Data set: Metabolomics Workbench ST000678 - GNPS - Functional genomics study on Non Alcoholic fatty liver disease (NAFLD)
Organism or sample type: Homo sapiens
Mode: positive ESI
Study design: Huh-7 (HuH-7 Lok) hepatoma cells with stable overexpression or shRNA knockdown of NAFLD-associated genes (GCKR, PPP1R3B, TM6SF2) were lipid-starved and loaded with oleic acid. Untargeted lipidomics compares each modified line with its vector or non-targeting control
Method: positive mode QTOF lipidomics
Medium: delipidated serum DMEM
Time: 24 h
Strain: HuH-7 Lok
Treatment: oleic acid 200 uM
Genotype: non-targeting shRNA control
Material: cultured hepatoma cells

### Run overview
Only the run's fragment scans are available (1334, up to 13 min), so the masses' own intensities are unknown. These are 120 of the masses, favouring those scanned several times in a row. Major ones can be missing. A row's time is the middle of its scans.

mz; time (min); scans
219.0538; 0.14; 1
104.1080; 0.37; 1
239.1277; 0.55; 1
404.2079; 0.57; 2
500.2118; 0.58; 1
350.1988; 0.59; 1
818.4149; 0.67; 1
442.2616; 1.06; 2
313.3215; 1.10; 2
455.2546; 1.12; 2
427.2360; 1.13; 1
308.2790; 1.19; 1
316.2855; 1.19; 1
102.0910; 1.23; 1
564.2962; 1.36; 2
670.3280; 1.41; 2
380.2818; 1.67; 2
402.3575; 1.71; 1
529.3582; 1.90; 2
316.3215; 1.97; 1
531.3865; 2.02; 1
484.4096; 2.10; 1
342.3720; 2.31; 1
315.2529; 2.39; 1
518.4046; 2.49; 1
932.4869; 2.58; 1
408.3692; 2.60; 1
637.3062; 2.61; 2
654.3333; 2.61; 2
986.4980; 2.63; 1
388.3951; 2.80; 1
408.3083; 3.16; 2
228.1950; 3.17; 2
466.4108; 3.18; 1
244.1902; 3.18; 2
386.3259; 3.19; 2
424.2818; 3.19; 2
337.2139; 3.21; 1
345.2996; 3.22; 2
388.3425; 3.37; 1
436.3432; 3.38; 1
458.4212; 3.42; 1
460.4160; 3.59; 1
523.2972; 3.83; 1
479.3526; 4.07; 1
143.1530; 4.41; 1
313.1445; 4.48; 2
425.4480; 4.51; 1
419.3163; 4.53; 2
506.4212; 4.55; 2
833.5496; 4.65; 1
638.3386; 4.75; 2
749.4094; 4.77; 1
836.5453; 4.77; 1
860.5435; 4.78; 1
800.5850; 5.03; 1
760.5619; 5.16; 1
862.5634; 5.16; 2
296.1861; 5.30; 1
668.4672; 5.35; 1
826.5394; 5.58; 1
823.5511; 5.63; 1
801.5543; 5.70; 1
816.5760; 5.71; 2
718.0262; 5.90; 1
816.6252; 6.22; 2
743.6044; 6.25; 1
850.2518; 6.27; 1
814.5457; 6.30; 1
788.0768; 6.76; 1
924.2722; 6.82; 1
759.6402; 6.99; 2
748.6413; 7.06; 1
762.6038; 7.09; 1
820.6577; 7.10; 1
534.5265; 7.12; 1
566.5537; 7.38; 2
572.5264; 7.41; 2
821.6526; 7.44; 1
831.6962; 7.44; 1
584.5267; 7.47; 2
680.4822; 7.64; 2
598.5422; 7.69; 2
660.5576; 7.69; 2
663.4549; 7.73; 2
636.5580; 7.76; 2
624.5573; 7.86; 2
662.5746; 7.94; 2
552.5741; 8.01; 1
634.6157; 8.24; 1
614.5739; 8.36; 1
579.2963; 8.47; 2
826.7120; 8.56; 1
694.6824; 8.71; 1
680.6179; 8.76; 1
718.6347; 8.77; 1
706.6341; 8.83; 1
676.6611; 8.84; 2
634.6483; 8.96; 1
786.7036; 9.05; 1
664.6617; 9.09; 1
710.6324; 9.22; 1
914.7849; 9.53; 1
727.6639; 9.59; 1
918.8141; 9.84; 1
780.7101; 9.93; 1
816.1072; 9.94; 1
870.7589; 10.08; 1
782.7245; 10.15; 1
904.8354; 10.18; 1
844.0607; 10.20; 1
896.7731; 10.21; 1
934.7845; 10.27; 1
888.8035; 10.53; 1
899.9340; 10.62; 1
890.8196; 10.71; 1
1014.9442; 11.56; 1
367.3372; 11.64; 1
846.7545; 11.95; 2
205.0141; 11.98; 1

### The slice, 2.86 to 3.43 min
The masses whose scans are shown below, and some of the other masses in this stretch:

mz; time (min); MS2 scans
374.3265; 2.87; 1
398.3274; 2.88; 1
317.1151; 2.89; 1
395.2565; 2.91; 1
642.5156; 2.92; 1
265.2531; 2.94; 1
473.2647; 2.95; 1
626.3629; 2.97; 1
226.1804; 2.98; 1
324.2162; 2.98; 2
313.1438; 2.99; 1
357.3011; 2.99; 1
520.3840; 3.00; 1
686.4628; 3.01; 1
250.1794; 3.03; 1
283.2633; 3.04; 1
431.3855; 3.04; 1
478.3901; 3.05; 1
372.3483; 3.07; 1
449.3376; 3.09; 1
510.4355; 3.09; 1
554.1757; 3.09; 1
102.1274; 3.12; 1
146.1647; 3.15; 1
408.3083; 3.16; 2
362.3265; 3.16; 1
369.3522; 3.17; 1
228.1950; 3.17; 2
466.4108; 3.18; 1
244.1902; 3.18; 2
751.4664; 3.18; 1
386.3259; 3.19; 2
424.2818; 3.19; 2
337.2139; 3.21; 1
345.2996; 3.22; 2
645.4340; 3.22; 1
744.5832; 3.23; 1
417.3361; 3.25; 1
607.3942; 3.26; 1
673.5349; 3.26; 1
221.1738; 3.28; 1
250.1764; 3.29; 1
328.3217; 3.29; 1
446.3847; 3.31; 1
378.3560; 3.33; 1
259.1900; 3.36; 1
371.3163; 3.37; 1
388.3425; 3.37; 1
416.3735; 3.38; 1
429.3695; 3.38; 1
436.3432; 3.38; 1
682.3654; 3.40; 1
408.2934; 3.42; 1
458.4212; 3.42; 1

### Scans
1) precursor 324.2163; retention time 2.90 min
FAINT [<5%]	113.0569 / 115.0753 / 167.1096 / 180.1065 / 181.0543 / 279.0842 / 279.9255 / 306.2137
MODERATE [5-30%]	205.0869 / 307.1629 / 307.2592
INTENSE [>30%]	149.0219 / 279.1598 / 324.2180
Best ion formula, uncertain: C18H30NO4+. This scan alone may not settle the call.

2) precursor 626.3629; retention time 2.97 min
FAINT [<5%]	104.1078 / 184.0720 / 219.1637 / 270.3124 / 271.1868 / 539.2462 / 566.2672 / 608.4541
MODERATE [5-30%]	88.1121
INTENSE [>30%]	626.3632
Fragments with one fitting formula: 104.1078 C5H14NO+, 88.1121 C5H14N+.

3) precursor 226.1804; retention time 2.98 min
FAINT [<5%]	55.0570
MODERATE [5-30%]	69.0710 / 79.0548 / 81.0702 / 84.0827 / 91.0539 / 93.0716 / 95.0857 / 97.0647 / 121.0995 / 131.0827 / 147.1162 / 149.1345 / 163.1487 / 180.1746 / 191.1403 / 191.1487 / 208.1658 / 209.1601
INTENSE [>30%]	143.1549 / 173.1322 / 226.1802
The ion is C13H24NO2+.

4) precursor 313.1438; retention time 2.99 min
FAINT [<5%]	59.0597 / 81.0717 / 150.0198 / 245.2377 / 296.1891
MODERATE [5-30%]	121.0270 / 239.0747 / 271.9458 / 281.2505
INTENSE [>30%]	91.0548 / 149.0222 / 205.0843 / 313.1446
Likely Benzyl butyl phthalate, CCCCOC(=O)c1ccccc1C(=O)OCc1ccccc1 or a close isomer (C19H20O4, [M+H]+). This scan alone may not settle the call. Estimated probability 0.84.
Fragment ions: 91.0548 C7H7+ | 149.0222 C8H5O3+ | 313.1446 precursor

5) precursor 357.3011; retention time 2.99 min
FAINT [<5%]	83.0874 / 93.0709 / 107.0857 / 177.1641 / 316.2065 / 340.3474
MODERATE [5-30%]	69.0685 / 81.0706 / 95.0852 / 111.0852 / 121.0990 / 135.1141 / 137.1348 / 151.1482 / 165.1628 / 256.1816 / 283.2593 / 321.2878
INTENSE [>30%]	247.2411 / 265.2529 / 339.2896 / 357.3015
Ion C21H41O4+, likely [M+H]+ of C21H40O4; structure open. Estimated probability 0.94.
Fragment ions: 81.0706 C6H9+ | 95.0852 C7H11+ | 107.0857 C8H11+ | 151.1482 C11H19+ | 165.1628 C12H21+ | 177.1641 C13H21+ | 247.2411 C18H31+ | 265.2529 C18H33O+ | 339.2896 C21H39O3+ | 357.3015 precursor

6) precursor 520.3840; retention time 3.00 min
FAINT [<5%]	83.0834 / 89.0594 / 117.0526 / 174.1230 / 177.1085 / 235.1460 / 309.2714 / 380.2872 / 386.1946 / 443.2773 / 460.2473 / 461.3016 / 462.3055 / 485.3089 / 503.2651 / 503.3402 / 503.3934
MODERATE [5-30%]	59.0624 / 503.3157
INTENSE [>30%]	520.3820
Fragments with one fitting formula: 174.1230 C7H16N3O2+, 89.0594 C4H9O2+.

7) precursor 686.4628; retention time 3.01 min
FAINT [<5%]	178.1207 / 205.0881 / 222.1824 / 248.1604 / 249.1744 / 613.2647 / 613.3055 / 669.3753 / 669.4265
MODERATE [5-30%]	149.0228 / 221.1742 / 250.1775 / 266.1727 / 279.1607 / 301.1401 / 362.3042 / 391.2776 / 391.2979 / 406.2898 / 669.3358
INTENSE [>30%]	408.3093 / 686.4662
Best ion formula, uncertain: C40H64NO8+. Another ion of the same compound would help confirm this. Estimated probability 0.59.
Fragment ions: 149.0228 C8H5O3+ | 221.1742 C11H25O4+ | 279.1607 C19H21NO+• | 362.3042 C23H40NO2+ | 391.2979 C28H39O+ | 408.3093 C24H42NO4+ | 686.4662 precursor

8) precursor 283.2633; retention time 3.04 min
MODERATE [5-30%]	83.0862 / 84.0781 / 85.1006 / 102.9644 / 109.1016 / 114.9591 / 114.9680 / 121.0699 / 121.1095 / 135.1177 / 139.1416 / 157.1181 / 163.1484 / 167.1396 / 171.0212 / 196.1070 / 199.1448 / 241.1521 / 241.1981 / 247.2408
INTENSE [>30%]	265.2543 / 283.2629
Ion C18H35O2+, likely [M+H]+ of C18H34O2; structure open.

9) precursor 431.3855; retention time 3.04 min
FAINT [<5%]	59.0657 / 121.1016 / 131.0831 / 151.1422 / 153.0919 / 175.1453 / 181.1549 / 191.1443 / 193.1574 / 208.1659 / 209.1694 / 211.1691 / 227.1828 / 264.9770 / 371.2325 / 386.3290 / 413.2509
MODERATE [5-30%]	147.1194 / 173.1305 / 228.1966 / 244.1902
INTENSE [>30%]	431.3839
Fragments with one fitting formula: 153.0919 C9H13O2+, 121.1016 C9H13+.

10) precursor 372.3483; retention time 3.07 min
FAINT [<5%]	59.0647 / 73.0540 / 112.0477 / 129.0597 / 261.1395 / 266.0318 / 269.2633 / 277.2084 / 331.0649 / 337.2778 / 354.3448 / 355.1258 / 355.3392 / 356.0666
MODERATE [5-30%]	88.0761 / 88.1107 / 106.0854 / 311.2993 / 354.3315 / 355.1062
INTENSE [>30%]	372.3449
Ion C22H46NO3+, likely [M+H]+ of C22H45NO3; structure open.

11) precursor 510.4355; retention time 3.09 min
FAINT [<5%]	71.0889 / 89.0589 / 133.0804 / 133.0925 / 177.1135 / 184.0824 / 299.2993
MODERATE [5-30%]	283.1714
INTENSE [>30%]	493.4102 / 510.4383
Ion C27H60NO7+, likely [M+NH4]+ of C27H56O7; structure open. Estimated probability 0.97.
Structure candidates for C27H56O7 [M+NH4]+, most likely first: 0.51 CCCCCCCCCCCCCCCOCCOCCOCCOCCOCCOCCO | 0.49 not listed
Fragment ions: 493.4102 C27H57O7+ | 510.4383 precursor

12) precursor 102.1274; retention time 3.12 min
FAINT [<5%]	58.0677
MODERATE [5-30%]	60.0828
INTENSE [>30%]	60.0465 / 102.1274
Best ion formula, uncertain: C6H16N+.

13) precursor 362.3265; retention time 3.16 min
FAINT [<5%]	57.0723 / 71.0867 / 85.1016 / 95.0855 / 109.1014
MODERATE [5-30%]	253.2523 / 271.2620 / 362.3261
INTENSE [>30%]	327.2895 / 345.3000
Likely the lipid MG 17:0 (C20H40O4, [M+NH4]+). Estimated probability 0.83.
Fragment ions: 253.2523 C17H33O+ | 271.2620 C17H35O2+ | 327.2895 C20H39O3+ | 345.3000 C20H41O4+ | 362.3261 precursor

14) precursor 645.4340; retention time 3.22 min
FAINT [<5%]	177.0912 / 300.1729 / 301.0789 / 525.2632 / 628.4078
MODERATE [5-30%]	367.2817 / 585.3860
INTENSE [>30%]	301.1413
Candidate ion formulas, none certain: C33H61N2O10+, score 0.21.

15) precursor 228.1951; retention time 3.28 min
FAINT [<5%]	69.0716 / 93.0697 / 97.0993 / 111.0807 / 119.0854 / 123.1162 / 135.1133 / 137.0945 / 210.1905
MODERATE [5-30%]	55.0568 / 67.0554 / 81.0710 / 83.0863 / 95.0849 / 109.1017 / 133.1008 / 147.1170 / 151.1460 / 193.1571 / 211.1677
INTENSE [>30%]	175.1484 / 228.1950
The ion is C13H26NO2+. Estimated probability 1.00.
Fragment ions: 83.0863 C6H11+ | 93.0697 C7H9+ | 95.0849 C7H11+ | 109.1017 C8H13+ | 111.0807 C7H11O+ | 119.0854 C9H11+ | 123.1162 C9H15+ | 133.1008 C10H13+ | 147.1170 C11H15+ | 175.1484 C13H19+ | 211.1677 C13H23O2+ | 228.1950 precursor

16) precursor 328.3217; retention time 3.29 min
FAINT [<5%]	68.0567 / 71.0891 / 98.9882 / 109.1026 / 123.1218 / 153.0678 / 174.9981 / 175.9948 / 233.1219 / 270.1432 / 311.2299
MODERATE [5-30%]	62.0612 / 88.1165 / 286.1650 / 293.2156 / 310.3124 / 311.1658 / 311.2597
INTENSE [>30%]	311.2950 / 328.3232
The ion is C20H42NO2+.

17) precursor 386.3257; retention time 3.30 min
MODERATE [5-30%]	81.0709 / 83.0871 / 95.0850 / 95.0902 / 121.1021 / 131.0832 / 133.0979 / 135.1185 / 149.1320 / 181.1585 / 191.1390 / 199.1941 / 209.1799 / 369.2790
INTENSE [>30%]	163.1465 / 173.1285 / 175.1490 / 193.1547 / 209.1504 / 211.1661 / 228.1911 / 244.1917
The ion is C22H44NO4+. This scan alone may not settle the call.

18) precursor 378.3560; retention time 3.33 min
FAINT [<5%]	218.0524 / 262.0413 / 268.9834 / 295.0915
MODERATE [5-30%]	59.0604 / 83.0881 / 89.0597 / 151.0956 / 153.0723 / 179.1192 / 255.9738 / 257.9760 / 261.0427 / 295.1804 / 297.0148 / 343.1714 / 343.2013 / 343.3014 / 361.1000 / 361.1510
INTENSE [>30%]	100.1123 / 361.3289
Neutral losses: NH3 to 361.3289. Fragments with one fitting formula: 100.1123 C6H14N+, 89.0597 C4H9O2+, 59.0604 C2H7N2+.

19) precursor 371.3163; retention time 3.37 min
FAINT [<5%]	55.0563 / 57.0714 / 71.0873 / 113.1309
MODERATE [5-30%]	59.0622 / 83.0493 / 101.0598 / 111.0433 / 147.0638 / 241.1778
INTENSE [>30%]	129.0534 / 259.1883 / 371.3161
The ion is C22H43O4+. This scan alone may not settle the call.

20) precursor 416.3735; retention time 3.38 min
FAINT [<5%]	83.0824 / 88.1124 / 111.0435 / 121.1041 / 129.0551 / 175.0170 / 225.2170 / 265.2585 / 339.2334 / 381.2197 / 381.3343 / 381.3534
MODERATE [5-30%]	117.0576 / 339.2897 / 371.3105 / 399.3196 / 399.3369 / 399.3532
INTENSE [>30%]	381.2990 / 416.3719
The ion is C24H50NO4+. This scan alone may not settle the call.

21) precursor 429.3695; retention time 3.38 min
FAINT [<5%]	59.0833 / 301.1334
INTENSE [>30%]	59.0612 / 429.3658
The ion is C24H49N2O4+. Another ion of the same compound would help confirm this. Estimated probability 0.95.
Fragment ions: 59.0612 C2H7N2+ | 429.3658 precursor

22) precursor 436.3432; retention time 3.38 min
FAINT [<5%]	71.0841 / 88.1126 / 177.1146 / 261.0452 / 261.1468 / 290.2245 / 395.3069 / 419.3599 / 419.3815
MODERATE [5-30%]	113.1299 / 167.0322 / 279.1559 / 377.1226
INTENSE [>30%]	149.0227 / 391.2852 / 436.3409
Best ion formula, uncertain: C26H46NO4+. This spectrum alone may not be enough to confirm it. Estimated probability 0.69.
Structure candidates for C26H42O4 [M+NH4]+, most likely first: 0.25 Diisononyl phthalate, CC(C)CCCCCCOC(=O)c1ccccc1C(=O)OCCCCCCC(C)C | 0.11 Dinonyl phthalate, CCCCCCCCCOC(=O)c1ccccc1C(=O)OCCCCCCCCC | 0.08 Octyl decyl phthalate, CCCCCCCCCCOC(=O)c1ccccc1C(=O)OCCCCCCCC | 0.03 bis(3,5,5-trimethylhexyl) benzene-1,4-dicarboxylate, CC(CCOC(=O)c1ccc(C(=O)OCCC(C)CC(C)(C)C)cc1)CC(C)(C)C | 0.53 not listed
Fragment ions: 149.0227 C8H5O3+ | 391.2852 C24H39O4+ | 436.3409 precursor

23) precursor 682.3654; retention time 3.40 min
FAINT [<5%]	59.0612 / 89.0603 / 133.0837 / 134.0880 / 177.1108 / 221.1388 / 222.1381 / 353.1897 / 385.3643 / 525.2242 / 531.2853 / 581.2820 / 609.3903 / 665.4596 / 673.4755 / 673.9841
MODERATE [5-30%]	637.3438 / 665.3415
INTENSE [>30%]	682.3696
Neutral losses: CH3NO to 637.3438. Fragments with one fitting formula: 59.0612 C2H7N2+.

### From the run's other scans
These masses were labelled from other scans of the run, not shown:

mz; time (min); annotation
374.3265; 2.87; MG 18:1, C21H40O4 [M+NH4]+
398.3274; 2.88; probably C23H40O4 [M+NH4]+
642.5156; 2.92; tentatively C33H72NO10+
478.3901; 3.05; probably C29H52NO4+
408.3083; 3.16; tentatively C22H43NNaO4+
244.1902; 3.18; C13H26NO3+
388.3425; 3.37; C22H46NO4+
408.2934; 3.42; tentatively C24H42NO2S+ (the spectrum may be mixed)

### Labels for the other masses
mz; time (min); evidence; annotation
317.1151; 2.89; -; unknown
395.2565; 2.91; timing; probably [M+K]+ of the molecule that gives 374.3265 (MG 18:1)
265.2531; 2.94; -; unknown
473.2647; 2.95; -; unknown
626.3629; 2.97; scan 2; unknown
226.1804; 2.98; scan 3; probably C13H24NO2+
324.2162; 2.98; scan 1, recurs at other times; tentatively C18H30NO4+ (perhaps background, or a peak's tail)
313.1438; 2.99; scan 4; likely Benzyl butyl phthalate or an isomer, C19H20O4 [M+H]+, usually a lab contaminant
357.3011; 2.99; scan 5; probably C21H40O4 [M+H]+
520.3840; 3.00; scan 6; unknown
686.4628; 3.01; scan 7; tentatively C40H64NO8+
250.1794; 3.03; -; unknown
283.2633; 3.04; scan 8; probably C18H34O2 [M+H]+
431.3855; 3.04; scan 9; unknown
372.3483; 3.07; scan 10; probably C22H45NO3 [M+H]+
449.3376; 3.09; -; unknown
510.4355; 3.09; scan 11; probably C27H56O7 [M+NH4]+
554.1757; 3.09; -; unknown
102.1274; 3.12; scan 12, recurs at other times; tentatively C6H16N+ (perhaps background, or a peak's tail)
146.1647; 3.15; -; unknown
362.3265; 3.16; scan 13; likely MG 17:0, C20H40O4 [M+NH4]+
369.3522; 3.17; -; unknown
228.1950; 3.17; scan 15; C13H26NO2+
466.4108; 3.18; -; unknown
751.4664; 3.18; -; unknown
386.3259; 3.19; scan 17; probably C22H44NO4+
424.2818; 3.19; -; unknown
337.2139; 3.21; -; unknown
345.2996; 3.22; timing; probably [M+H]+ of the molecule that gives 362.3265 (likely MG 17:0)
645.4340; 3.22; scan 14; unknown
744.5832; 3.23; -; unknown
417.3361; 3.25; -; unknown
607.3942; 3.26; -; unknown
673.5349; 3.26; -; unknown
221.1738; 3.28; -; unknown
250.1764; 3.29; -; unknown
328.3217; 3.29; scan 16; probably C20H42NO2+
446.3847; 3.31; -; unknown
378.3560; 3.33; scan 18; unknown
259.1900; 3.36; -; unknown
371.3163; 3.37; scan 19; probably C22H43O4+
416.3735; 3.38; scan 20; probably C24H50NO4+
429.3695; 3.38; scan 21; probably C24H49N2O4+
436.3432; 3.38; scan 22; tentatively C26H46NO4+
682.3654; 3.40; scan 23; unknown
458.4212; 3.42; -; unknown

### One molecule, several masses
- At 2.87 min, 2 masses probably come from one molecule, MG 18:1 (C21H40O4): 374.3265 [M+NH4]+ and 395.2565 [M+K]+.
- At 3.16 min, 2 masses probably come from one molecule, likely MG 17:0 (C20H40O4): 362.3265 [M+NH4]+ and 345.2996 [M+H]+.